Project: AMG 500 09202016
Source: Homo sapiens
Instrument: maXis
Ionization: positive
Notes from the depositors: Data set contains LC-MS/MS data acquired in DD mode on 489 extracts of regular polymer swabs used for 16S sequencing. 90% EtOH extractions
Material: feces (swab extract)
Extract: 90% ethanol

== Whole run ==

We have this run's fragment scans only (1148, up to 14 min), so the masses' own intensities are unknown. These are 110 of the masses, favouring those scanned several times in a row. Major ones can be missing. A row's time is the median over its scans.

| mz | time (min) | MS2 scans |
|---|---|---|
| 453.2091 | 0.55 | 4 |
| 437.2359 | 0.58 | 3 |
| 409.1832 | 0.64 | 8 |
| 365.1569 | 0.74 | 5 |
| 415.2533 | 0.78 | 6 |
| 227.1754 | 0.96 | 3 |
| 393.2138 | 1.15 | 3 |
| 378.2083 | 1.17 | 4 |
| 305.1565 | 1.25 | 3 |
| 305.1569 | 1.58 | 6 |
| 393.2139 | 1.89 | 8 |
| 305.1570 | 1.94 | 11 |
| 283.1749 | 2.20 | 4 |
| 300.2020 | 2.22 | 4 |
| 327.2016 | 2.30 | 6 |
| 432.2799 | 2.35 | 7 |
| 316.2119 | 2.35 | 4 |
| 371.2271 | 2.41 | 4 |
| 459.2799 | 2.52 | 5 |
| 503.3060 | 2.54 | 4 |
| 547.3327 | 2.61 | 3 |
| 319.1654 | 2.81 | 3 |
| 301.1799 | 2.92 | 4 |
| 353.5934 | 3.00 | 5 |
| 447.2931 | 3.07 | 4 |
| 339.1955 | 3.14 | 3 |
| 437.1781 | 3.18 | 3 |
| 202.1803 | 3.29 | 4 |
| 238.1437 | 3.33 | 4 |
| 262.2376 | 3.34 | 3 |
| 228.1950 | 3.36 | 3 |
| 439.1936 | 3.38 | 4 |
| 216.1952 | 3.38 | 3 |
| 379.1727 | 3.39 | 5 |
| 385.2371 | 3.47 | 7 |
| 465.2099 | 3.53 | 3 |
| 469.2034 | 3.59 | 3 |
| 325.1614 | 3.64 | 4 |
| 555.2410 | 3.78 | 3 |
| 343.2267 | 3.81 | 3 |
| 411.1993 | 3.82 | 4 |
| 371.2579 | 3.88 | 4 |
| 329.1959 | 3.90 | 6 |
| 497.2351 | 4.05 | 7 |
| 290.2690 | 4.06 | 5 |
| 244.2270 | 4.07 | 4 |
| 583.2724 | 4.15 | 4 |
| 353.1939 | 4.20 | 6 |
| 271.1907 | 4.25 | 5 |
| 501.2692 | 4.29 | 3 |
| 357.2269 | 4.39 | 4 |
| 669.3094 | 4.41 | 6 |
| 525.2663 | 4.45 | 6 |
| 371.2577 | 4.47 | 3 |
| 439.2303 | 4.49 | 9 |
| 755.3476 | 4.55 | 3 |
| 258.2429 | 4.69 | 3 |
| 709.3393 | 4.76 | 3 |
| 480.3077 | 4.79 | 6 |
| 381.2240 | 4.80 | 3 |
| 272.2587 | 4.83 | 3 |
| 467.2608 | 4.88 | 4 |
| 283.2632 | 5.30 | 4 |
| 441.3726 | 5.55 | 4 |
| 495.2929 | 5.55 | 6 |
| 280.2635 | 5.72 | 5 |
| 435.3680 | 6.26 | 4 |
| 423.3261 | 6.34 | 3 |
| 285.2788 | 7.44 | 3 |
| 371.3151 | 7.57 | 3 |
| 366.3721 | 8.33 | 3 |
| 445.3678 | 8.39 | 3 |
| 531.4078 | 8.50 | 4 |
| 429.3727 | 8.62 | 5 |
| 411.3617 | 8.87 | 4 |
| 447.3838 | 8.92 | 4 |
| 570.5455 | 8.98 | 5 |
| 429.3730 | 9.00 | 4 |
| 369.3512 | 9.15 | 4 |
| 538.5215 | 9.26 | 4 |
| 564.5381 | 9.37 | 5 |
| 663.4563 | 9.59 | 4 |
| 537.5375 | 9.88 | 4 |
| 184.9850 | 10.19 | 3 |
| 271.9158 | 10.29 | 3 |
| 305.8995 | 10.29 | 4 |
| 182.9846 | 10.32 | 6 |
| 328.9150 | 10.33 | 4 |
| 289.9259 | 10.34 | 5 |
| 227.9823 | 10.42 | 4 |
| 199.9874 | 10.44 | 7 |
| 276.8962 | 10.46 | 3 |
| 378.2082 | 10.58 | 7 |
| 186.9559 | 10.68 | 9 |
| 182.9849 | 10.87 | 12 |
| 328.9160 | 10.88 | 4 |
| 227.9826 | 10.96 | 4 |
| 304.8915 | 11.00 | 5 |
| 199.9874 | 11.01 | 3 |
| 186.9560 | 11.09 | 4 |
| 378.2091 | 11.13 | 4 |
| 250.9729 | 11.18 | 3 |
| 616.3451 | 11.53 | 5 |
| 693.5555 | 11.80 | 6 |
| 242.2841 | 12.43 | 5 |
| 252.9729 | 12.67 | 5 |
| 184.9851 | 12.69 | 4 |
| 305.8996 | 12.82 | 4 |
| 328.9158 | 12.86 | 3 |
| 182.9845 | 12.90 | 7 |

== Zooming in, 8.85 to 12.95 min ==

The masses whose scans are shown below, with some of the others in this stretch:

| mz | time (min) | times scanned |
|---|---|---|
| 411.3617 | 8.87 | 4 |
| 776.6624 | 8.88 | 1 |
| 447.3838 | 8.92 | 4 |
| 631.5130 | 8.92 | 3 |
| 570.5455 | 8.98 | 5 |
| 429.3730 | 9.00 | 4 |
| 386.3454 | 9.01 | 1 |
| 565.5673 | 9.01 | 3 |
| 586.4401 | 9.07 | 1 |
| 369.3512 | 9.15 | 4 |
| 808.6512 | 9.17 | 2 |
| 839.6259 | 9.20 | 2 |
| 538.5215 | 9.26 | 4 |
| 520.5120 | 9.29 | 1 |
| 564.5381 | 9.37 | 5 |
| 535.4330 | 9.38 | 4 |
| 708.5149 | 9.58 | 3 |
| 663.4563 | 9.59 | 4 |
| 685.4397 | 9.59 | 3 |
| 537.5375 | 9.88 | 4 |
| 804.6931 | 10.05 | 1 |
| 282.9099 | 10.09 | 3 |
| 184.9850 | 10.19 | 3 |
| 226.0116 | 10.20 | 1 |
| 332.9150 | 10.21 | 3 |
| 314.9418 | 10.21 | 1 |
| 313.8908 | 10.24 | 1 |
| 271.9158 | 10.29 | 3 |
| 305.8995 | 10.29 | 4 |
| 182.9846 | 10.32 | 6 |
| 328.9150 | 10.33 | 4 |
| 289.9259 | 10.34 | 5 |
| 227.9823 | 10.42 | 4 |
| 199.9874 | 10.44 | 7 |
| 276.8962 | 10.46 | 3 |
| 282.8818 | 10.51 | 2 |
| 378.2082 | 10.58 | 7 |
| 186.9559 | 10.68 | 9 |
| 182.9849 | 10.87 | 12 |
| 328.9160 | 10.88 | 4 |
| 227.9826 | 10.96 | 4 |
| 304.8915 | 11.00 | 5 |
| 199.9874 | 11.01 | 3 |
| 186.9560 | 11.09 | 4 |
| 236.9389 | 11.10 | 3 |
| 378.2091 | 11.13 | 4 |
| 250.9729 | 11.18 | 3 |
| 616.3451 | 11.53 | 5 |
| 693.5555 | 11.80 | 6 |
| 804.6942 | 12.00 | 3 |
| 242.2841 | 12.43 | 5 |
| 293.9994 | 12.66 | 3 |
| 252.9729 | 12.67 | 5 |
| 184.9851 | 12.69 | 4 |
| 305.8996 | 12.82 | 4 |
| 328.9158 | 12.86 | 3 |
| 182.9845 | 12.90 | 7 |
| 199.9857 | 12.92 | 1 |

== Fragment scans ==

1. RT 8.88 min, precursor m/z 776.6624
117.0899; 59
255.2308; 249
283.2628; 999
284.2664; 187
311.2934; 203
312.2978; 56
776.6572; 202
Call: Tentative composition C44H90NO9+.
Fragment ions: 776.6572 C44H90NO9+ precursor; 311.2934 C20H39O2+; 283.2628 C18H35O2+; 255.2308 C16H31O2+; 117.0899 C6H13O2+

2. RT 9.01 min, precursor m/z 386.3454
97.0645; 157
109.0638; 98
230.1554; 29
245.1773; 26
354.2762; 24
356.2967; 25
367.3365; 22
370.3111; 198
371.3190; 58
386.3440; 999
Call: Formula candidates: C23H48NOS+, score 0.16.

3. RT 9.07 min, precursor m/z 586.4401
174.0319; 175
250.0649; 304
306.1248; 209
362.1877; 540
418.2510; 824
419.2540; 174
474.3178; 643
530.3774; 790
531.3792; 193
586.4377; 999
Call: Ion C36H61NO3P+, likely [M+H]+ of C36H60NO3P; structure open.

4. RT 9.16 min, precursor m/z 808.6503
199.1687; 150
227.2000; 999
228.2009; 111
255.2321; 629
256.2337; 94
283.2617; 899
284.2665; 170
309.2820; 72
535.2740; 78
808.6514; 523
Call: Tentatively CCCCCCCCCCCCCCCC(=O)OCCOCCOCCOCCOCCOCCOCCOCCOC(=O)CCCCCCCCCCC or a related isomer (C44H86O11, [M+NH4]+). Class: Glycerolipids. This scan alone may not settle the call.
Fragment ions: 808.6514 C44H90NO11+ precursor; 283.2617 C18H35O2+; 255.2321 C16H31O2+; 227.2000 C14H27O2+; 199.1687 C12H23O2+

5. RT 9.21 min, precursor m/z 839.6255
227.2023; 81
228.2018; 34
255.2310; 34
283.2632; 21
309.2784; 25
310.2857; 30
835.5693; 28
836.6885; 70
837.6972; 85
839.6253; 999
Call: No confident match or formula.

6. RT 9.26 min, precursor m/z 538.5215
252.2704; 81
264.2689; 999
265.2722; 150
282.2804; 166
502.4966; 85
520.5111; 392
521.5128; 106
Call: Cer 18:1;O2/16:0, C34H67NO3, [M+H]+ (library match).
Fragment ions: 502.4966 C34H64NO+ (2 H2O lost); 264.2689 C18H34N+

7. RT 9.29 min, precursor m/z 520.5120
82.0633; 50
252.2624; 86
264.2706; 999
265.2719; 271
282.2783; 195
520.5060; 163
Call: Appears at about the same time as scan 6, and together they fit one molecule, C34H67NO3, as [M+H]+ there and [M+H-H2O]+ here. The ion is then C34H66NO2+.

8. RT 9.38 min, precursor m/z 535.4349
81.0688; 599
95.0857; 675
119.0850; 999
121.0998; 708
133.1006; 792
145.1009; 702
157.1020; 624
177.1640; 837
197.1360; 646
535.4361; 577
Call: By mass alone: 145.1009 C11H13+, 133.1006 C10H13+, 121.0998 C9H13+, 119.0850 C9H11+, 95.0857 C7H11+, 81.0688 C6H9+.

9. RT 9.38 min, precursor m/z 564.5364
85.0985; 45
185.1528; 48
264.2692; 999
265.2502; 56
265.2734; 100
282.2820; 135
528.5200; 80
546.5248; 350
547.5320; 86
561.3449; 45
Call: Ion formula C36H70NO3+; adduct and structure open.

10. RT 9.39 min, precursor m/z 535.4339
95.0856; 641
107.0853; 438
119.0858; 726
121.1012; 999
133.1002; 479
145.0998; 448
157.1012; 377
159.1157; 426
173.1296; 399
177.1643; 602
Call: By mass alone: 159.1157 C12H15+, 157.1012 C12H13+, 145.0998 C11H13+, 133.1002 C10H13+, 121.1012 C9H13+, 119.0858 C9H11+, 107.0853 C8H11+, 95.0856 C7H11+.

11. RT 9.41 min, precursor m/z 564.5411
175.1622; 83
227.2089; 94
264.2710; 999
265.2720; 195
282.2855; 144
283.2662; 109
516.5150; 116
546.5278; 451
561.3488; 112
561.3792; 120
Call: Mass differences fit H2O to 546.5278.

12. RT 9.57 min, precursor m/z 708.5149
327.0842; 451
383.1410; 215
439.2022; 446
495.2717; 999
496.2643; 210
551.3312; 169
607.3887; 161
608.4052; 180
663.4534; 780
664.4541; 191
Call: Formula candidates: C37H75NO9P+, score 0.29. Mass differences fit C2H7N to 663.4534.

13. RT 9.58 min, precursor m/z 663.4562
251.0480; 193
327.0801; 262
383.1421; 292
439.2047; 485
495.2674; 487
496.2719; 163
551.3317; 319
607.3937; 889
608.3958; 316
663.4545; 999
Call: Ion formula C42H64O4P+; adduct and structure open.

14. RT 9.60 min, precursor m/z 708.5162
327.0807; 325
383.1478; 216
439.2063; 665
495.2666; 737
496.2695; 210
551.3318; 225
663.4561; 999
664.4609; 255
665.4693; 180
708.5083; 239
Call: Formula candidates: C37H75NO9P+, score 0.65. The first would be C37H74NO9P as [M+H]+. Under C37H75NO9P+: fragments: 665.4693 C35H70O9P+, 663.4561 C35H68O9P+, 551.3318 C27H52O9P+, 495.2666 C23H44O9P+, 439.2063 C19H36O9P+. Mass differences fit C2H7N to 663.4561.

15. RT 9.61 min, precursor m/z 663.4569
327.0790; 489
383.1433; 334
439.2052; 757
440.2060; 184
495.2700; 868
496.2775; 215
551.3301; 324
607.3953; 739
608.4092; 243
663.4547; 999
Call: Tentative composition C42H64O4P+. This scan alone may not settle the call.

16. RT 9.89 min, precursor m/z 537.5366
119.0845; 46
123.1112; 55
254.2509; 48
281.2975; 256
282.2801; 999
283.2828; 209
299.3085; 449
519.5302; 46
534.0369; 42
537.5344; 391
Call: Tentative composition C34H69N2O2+. This scan alone may not settle the call.

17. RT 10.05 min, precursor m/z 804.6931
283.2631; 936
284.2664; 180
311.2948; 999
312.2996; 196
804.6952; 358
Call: [M+NH4]+ of C46H90O9; probably CCCCCCCCCCCCCCCCCC(=O)OCCOCCOCCOCCOCCOCCOC(=O)CCCCCCCCCCCCCCC or a near isomer.
Fragment ions: 804.6952 C46H94NO9+ precursor; 311.2948 C20H39O2+; 283.2631 C18H35O2+

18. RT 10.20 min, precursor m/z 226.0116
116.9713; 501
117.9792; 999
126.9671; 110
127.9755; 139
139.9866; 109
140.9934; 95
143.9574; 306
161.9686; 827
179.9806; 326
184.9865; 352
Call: Likely inorganic or metal-containing ion.

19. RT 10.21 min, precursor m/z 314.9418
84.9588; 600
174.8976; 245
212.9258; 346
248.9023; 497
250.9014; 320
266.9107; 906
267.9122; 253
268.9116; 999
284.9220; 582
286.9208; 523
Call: Likely inorganic or metal-containing ion.

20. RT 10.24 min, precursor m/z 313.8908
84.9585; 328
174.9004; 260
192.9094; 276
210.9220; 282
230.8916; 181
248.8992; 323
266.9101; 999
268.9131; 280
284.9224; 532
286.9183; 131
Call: Likely inorganic or metal-containing ion.

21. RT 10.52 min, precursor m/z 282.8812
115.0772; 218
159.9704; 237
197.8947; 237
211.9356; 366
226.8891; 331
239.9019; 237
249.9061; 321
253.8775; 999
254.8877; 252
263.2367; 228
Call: Tentative composition C5H2Cl2KO7+. Some main peaks are unassigned, so the spectrum may be mixed.

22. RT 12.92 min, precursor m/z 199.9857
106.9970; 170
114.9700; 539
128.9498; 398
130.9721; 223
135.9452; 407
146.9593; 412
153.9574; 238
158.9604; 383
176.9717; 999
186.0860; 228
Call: Likely inorganic or metal-containing ion.

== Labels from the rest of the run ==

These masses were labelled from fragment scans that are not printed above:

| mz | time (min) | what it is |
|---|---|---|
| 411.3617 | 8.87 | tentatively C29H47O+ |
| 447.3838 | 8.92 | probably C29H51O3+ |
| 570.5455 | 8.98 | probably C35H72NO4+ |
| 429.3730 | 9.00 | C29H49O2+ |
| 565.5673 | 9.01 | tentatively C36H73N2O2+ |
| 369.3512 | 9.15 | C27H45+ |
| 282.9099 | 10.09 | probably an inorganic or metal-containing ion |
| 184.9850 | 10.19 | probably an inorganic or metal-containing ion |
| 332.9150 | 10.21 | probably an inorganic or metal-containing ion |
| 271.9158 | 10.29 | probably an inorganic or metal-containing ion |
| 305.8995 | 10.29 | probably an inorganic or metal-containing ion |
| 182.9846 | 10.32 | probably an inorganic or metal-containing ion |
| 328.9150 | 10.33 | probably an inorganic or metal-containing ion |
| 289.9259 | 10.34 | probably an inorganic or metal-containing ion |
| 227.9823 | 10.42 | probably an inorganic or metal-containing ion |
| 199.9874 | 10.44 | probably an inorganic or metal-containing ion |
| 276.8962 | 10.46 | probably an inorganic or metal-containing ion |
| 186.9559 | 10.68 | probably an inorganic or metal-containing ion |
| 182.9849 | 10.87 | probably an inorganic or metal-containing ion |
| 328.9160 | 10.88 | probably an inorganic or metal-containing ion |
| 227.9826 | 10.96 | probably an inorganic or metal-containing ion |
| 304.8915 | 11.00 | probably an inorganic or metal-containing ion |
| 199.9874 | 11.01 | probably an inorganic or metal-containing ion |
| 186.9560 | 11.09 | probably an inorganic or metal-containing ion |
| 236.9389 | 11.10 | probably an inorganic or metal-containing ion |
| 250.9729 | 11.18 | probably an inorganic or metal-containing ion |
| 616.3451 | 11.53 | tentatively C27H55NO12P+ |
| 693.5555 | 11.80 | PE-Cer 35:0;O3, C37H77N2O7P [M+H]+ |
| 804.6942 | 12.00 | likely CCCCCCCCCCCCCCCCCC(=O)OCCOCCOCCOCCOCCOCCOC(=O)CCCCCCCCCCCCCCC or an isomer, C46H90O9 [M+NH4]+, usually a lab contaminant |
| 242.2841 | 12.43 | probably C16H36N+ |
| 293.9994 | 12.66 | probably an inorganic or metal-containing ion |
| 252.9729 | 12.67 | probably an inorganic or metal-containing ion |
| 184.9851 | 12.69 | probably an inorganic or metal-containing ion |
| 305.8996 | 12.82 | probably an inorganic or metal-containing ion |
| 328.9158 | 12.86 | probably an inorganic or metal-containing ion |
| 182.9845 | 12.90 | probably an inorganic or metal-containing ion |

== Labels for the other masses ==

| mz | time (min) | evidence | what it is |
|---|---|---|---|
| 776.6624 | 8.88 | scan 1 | tentatively C44H90NO9+ |
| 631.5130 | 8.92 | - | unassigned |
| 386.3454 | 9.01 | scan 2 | unassigned |
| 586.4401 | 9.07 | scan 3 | probably C36H60NO3P [M+H]+ |
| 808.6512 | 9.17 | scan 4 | tentatively CCCCCCCCCCCCCCCC(=O)OCCOCCOCCOCCOCCOCCOCCOCCOC(=O)CCCCCCCCCCC or an isomer, C44H86O11 [M+NH4]+, usually a lab contaminant |
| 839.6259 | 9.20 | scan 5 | unassigned |
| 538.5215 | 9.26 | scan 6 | putatively Cer 18:1;O2/16:0, C34H67NO3 [M+H]+ |
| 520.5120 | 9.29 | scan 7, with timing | probably [M+H-H2O]+ of the molecule that gives 538.5215 (putatively Cer 18:1;O2/16:0) |
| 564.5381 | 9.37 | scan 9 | probably C36H70NO3+ |
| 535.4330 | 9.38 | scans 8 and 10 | unassigned |
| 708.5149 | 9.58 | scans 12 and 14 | unassigned |
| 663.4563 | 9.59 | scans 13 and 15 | probably C42H64O4P+ |
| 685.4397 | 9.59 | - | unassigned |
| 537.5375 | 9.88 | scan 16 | tentatively C34H69N2O2+ |
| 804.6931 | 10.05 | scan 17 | likely CCCCCCCCCCCCCCCCCC(=O)OCCOCCOCCOCCOCCOCCOC(=O)CCCCCCCCCCCCCCC or an isomer, C46H90O9 [M+NH4]+, usually a lab contaminant |
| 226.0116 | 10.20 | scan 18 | probably an inorganic or metal-containing ion |
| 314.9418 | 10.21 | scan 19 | probably an inorganic or metal-containing ion |
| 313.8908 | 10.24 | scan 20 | probably an inorganic or metal-containing ion |
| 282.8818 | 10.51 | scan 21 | tentatively C5H2Cl2KO7+ (the spectrum may be mixed) |
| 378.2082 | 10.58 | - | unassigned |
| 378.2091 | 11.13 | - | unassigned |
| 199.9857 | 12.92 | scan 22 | probably an inorganic or metal-containing ion |

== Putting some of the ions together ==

- At 9.26 min, 2 masses probably come from one molecule, putatively Cer 18:1;O2/16:0 (C34H67NO3): 538.5215 [M+H]+ and 520.5120 [M+H-H2O]+.